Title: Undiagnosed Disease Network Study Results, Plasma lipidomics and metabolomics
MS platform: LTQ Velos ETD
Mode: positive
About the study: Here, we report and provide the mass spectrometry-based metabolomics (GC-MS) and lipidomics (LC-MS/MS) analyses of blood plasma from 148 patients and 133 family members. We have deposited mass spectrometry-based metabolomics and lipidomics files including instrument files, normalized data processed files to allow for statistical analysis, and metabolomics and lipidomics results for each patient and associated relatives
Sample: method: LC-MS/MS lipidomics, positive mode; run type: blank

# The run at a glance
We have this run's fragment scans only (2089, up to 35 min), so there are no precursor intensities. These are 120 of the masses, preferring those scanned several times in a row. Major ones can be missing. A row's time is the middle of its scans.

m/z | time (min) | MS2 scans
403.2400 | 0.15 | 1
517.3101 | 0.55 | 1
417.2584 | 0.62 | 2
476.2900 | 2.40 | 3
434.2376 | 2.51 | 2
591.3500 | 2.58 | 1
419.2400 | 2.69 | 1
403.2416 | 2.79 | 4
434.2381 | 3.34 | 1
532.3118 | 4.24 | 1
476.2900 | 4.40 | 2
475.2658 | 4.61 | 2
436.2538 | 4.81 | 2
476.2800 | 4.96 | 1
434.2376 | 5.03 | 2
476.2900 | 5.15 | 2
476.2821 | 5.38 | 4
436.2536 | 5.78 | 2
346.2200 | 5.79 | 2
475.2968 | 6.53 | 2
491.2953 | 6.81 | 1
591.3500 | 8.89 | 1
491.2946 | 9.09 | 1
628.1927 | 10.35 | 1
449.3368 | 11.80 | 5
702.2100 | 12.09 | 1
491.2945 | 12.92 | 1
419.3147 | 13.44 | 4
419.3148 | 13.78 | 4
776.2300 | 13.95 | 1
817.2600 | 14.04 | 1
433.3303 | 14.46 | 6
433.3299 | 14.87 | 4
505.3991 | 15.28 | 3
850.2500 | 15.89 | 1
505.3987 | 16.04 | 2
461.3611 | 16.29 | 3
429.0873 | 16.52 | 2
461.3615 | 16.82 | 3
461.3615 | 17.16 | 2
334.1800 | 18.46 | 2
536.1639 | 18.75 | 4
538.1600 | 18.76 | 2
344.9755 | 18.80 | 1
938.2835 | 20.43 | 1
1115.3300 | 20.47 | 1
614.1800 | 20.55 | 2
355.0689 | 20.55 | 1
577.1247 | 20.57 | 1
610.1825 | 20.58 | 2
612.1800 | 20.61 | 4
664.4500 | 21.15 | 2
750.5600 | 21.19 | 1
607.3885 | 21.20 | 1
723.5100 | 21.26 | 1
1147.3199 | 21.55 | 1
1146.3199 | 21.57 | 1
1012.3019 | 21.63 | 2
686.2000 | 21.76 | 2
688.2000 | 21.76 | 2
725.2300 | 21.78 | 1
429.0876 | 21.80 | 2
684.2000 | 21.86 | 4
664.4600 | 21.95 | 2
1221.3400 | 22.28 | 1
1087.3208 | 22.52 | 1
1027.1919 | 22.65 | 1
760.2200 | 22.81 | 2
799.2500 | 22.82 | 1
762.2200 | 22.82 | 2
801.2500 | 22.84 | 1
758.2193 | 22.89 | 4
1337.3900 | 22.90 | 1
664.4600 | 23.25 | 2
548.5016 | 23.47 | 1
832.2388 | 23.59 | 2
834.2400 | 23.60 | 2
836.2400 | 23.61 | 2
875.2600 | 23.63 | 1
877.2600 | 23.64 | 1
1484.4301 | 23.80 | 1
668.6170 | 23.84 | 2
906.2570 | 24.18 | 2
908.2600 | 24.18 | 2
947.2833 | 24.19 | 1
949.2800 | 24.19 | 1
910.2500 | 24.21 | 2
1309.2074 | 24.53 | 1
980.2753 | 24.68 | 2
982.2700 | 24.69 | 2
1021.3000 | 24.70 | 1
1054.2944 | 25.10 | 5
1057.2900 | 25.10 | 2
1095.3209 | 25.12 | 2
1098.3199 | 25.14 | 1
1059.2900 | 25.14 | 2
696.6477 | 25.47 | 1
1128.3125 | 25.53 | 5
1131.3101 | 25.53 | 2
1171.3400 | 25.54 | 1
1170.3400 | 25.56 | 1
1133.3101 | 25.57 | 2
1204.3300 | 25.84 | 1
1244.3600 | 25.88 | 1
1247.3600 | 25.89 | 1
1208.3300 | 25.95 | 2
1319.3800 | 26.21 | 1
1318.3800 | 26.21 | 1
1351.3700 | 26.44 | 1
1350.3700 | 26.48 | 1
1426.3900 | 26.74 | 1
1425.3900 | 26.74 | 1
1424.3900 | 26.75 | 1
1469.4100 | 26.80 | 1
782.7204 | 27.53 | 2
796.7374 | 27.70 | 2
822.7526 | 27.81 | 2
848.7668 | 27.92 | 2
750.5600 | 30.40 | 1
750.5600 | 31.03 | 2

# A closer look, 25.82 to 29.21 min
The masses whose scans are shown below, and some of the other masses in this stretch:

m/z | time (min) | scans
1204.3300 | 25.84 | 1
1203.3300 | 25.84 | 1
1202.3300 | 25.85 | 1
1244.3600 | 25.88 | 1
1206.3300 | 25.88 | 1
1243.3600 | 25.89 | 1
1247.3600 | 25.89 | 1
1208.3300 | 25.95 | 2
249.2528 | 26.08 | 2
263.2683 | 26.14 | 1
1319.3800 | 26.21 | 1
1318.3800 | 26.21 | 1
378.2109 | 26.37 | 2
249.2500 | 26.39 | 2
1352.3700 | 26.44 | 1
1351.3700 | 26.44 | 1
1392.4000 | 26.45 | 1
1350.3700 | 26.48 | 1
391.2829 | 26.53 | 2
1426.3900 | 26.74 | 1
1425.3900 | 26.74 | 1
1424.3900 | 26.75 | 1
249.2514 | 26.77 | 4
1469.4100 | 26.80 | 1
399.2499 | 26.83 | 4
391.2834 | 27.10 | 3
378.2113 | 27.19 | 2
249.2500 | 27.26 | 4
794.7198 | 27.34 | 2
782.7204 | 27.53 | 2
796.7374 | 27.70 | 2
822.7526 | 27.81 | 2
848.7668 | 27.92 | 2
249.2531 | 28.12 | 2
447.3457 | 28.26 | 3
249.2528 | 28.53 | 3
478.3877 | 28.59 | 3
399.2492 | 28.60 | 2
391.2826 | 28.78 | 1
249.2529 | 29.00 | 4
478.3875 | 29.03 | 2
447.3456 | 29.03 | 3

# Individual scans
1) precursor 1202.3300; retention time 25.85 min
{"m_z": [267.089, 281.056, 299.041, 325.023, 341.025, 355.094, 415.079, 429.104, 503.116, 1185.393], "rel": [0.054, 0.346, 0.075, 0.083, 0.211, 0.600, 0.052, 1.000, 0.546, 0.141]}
Reads as siloxane background ion. A better scan would help confirm this. (p = 0.93)

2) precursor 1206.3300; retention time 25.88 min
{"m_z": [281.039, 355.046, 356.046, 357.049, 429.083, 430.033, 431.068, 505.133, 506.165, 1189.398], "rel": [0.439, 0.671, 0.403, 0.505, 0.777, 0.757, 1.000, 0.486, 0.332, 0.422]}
Reads as siloxane background ion. A better scan would help confirm this. (p = 0.93)

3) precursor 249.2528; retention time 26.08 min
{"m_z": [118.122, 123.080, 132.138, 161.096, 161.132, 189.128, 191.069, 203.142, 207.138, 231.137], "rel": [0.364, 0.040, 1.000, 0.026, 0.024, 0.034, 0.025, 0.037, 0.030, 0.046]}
Small ions: 132.138 C7H18NO+, 118.122 C6H16NO+.

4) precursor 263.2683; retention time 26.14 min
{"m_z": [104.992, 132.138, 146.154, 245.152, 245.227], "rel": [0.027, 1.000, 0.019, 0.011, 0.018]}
Ion formula probably C14H35N2O2+. (p = 0.74).
Fragment ions: 132.138 = C7H18NO+

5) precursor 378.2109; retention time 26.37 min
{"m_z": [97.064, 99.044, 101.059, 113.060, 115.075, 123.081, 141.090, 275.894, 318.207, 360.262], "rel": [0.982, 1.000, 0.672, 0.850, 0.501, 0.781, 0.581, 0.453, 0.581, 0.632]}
Ion formula probably C17H32NO8+. This spectrum alone may not be enough to confirm it. (p = 0.53).
Fragment ions: 97.064 = C6H9O+; 99.044 = C5H7O2+; 101.059 = C5H9O2+; 113.060 = C6H9O2+; 115.075 = C6H11O2+; 123.081 = C8H11O+; 141.090 = C8H13O2+

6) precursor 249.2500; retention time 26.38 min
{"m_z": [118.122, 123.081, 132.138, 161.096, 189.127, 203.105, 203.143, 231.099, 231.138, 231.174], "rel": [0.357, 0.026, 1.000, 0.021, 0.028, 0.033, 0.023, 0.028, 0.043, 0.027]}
Not annotated.

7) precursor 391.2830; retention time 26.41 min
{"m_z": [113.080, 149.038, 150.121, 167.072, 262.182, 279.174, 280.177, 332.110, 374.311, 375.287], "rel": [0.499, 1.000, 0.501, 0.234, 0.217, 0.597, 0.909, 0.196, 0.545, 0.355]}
Ion formula probably C24H39O4+. A better scan would help confirm this.

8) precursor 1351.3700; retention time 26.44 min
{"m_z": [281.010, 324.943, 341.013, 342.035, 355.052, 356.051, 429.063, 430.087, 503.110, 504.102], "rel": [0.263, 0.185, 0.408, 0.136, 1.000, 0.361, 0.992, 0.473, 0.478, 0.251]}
Reads as siloxane background ion. A better scan would help confirm this. (p = 0.93)

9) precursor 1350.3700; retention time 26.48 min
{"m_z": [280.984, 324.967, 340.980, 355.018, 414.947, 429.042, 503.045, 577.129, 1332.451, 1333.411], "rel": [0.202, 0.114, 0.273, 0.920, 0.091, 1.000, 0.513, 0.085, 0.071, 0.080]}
Reads as siloxane background ion. A better scan would help confirm this. (p = 0.93)

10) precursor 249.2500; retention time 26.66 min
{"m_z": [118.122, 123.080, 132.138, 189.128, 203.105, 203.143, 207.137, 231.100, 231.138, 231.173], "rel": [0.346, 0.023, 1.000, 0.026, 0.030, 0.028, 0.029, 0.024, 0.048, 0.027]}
Not annotated.

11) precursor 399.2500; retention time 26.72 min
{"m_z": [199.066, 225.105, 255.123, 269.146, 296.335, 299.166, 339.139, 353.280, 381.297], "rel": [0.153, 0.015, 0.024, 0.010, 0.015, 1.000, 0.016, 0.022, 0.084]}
Ion formula C18H40O7P+; adduct and structure open. A better scan would help confirm this. Much of the strong signal is not assigned to this ion.

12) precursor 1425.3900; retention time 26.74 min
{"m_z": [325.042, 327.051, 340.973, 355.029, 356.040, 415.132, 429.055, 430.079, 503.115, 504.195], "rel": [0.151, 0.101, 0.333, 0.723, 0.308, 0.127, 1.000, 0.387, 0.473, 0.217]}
Reads as siloxane background ion. A better scan would help confirm this. (p = 0.93)

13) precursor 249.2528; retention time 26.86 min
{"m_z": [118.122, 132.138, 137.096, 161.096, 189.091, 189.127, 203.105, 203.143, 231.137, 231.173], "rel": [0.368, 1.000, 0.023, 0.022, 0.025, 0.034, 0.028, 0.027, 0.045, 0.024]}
Small ions: 132.138 C7H18NO+, 118.122 C6H16NO+.

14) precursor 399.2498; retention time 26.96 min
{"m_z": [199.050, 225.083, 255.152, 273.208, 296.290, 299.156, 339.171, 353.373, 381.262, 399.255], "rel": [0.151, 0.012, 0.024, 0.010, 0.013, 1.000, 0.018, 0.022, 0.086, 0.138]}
Ion formula probably C18H40O7P+. Much of the strong signal is not assigned to this ion.

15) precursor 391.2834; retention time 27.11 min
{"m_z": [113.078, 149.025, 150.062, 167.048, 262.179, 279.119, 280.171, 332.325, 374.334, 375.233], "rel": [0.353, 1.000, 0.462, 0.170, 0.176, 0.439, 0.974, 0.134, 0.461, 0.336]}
Ion formula probably C24H39O4+. Much of the strong signal is not assigned to this ion.

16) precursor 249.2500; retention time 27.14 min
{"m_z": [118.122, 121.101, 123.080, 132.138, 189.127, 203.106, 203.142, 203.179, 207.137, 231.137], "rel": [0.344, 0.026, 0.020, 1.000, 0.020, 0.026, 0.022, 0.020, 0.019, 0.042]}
No confident match or formula.

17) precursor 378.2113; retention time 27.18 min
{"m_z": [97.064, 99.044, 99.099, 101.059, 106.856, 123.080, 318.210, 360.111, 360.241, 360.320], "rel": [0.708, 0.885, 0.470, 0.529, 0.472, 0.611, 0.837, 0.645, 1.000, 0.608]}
Ion formula probably C17H32NO8+. This spectrum alone may not be enough to confirm it.

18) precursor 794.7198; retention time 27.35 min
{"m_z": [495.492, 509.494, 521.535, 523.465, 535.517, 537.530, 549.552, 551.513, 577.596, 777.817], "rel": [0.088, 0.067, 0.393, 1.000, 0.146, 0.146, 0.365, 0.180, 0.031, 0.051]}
Ion formula C49H96NO6+; adduct and structure open.

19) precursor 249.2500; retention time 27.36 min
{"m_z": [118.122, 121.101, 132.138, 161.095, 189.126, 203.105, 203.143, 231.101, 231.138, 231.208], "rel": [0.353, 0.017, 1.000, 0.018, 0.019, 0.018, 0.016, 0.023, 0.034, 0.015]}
Unassigned.

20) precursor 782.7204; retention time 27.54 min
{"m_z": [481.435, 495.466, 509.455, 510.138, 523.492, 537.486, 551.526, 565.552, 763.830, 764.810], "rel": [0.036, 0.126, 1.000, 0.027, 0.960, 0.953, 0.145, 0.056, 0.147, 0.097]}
Ion formula probably C48H96NO6+.
Fragment ions: 509.455 = C32H61O4+; 537.486 = C34H65O4+; 565.552 = C37H73O3+

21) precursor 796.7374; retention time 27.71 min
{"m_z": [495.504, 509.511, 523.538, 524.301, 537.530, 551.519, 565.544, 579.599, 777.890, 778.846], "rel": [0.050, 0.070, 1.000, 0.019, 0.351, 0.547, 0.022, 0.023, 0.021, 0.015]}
Ion formula probably C49H98NO6+. Much of the strong signal is not assigned to this ion.

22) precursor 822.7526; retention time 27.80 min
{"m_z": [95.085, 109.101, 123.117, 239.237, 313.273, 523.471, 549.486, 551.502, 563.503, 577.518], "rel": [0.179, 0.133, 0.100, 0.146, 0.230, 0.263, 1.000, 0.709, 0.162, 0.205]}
Level 3: TG 48:1 | C51H96O6 | [M+NH4]+.
Fragment ions: 95.085 = C7H11+; 109.101 = C8H13+; 123.117 = C9H15+; 239.237 = C16H31O+; 313.273 = C19H37O3+; 523.471 = C33H63O4+; 549.486 = C35H65O4+; 551.502 = C35H67O4+; 563.503 = C36H67O4+; 577.518 = C37H69O4+

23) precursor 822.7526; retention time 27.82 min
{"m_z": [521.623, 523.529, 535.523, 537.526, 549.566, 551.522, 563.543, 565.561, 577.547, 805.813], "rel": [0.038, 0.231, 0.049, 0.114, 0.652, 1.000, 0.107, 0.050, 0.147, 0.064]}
Ion formula probably C51H100NO6+. A better scan would help confirm this.

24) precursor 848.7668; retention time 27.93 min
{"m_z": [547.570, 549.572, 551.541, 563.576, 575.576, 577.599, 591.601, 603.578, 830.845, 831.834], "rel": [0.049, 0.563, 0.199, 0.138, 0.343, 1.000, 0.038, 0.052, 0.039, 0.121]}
Ion formula C53H102NO6+; adduct and structure open. A better scan would help confirm this.

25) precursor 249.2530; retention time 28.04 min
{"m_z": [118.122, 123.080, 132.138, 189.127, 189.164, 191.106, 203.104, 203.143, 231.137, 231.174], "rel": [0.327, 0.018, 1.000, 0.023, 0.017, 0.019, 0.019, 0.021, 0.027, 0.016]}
Small ions: 132.138 C7H18NO+, 118.122 C6H16NO+.

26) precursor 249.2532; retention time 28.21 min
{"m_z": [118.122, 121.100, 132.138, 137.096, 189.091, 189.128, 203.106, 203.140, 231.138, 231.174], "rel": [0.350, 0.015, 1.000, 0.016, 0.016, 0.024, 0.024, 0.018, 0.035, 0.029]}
Small ions: 132.138 C7H18NO+, 118.122 C6H16NO+.

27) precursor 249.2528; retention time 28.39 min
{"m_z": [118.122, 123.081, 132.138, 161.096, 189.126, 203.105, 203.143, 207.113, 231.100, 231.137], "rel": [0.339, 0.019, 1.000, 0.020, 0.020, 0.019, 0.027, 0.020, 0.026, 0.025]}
Small ions: 132.138 C7H18NO+, 118.122 C6H16NO+.

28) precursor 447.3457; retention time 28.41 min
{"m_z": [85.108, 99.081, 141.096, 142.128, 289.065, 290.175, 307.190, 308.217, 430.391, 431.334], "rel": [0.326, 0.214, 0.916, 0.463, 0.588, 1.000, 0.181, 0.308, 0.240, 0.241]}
Ion formula probably C28H47O4+. Much of the strong signal is not assigned to this ion.

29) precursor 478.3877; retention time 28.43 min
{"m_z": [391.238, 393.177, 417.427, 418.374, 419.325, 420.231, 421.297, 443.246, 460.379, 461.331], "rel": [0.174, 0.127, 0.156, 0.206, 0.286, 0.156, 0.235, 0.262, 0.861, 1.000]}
Ion formula probably C29H52NO4+.

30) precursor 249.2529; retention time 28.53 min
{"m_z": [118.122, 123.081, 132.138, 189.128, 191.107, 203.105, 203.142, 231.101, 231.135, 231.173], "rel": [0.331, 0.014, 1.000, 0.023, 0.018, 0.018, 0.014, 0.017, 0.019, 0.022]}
Small ions: 132.138 C7H18NO+, 118.122 C6H16NO+.

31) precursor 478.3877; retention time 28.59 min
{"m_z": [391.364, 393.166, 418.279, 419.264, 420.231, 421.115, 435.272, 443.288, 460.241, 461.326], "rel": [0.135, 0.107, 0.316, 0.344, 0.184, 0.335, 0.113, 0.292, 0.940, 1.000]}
Ion formula probably C29H52NO4+. A better scan would help confirm this.

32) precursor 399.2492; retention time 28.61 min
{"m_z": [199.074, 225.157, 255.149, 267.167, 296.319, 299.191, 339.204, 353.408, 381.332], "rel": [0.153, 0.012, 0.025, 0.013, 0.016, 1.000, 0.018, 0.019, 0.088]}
Ion formula C18H40O7P+; adduct and structure open. A better scan would help confirm this. Much of the strong signal is not assigned to this ion.

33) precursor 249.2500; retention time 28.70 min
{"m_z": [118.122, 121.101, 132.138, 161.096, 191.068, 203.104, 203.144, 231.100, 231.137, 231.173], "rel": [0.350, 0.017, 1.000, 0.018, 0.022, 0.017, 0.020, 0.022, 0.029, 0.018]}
Unassigned.

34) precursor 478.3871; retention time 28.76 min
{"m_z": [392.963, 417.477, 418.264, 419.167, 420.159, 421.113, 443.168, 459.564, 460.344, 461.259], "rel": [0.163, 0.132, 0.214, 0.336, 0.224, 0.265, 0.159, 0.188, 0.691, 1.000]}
Ion formula probably C29H52NO4+. A better scan would help confirm this.

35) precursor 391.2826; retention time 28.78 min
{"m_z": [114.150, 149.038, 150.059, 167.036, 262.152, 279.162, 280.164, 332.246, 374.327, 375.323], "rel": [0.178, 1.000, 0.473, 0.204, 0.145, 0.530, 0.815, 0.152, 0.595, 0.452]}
Ion C24H39O4+, likely [M+H]+ of C24H38O4; structure open.

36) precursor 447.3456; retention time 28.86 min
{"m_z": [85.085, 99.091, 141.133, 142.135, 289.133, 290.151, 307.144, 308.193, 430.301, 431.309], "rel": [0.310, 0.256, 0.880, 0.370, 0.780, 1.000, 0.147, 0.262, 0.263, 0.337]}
Ion formula probably C28H47O4+. A better scan would help confirm this. Much of the strong signal is not assigned to this ion.

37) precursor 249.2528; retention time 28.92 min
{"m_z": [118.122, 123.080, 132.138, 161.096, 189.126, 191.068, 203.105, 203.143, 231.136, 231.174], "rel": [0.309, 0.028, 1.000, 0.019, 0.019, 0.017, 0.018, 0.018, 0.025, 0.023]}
Small ions: 132.138 C7H18NO+, 118.122 C6H16NO+.

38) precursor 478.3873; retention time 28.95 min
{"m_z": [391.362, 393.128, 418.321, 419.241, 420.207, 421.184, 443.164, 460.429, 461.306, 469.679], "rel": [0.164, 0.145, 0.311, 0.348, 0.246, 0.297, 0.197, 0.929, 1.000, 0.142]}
Ion formula probably C29H52NO4+. A better scan would help confirm this.

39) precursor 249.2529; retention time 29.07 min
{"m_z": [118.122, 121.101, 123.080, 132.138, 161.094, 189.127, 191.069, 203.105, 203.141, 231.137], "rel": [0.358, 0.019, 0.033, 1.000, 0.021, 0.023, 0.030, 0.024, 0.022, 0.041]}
Small ions: 132.138 C7H18NO+, 118.122 C6H16NO+.

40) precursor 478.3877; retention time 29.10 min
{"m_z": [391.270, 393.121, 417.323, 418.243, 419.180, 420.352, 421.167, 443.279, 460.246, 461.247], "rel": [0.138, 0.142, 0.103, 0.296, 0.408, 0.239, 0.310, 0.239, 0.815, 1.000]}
Ion formula probably C29H52NO4+. A better scan would help confirm this.

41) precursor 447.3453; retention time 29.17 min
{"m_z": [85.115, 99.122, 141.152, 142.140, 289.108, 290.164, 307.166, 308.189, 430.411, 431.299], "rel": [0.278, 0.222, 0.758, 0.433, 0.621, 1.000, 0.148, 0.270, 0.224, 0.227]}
Ion formula probably C28H47O4+. A better scan would help confirm this. Much of the strong signal is not assigned to this ion.

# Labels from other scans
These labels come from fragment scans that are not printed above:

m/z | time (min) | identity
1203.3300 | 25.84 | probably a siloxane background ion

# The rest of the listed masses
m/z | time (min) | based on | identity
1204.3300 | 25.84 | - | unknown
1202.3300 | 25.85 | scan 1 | probably a siloxane background ion
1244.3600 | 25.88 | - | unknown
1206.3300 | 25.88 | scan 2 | probably a siloxane background ion
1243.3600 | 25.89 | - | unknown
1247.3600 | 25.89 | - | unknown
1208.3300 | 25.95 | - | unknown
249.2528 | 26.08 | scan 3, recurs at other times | unknown (perhaps background, or a peak's tail)
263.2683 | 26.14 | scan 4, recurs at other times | tentatively C14H35N2O2+ (perhaps background, or a peak's tail)
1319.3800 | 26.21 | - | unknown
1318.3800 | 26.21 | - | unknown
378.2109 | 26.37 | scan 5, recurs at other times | tentatively C17H32NO8+ (perhaps background, or a peak's tail)
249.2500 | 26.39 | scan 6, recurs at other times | unknown (perhaps background, or a peak's tail)
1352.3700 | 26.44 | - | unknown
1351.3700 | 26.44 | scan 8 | probably a siloxane background ion
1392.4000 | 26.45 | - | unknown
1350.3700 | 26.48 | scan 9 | probably a siloxane background ion
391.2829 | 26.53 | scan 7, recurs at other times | tentatively C24H39O4+ (perhaps background, or a peak's tail)
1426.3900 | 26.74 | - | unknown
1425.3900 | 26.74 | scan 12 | probably a siloxane background ion
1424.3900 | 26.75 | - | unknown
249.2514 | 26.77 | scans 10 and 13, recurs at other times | unknown (perhaps background, or a peak's tail)
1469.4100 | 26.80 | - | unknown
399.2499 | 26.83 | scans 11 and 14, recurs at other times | probably C18H40O7P+ (the spectrum may be mixed) (perhaps background, or a peak's tail)
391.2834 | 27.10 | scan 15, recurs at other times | tentatively C24H39O4+ (the spectrum may be mixed) (perhaps background, or a peak's tail)
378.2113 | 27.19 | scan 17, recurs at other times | tentatively C17H32NO8+ (perhaps background, or a peak's tail)
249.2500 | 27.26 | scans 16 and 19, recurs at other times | unknown (perhaps background, or a peak's tail)
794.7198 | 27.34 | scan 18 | probably C49H96NO6+
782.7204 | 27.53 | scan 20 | tentatively C48H96NO6+
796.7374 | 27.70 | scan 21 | tentatively C49H98NO6+ (the spectrum may be mixed)
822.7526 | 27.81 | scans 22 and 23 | TG 48:1, C51H96O6 [M+NH4]+
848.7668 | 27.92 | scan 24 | probably C53H102NO6+
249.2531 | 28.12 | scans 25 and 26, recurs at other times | unknown (perhaps background, or a peak's tail)
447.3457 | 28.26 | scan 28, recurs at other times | tentatively C28H47O4+ (the spectrum may be mixed) (perhaps background, or a peak's tail)
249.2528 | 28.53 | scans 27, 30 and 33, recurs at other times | unknown (perhaps background, or a peak's tail)
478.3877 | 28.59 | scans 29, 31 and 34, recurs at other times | tentatively C29H52NO4+ (perhaps background, or a peak's tail)
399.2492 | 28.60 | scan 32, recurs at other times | probably C18H40O7P+ (the spectrum may be mixed) (perhaps background, or a peak's tail)
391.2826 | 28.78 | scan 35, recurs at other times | probably C24H38O4 [M+H]+ (perhaps background, or a peak's tail)
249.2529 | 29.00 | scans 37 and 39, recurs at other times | unknown (perhaps background, or a peak's tail)
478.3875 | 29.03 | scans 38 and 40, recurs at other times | tentatively C29H52NO4+ (perhaps background, or a peak's tail)
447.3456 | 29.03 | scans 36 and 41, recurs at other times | tentatively C28H47O4+ (the spectrum may be mixed) (perhaps background, or a peak's tail)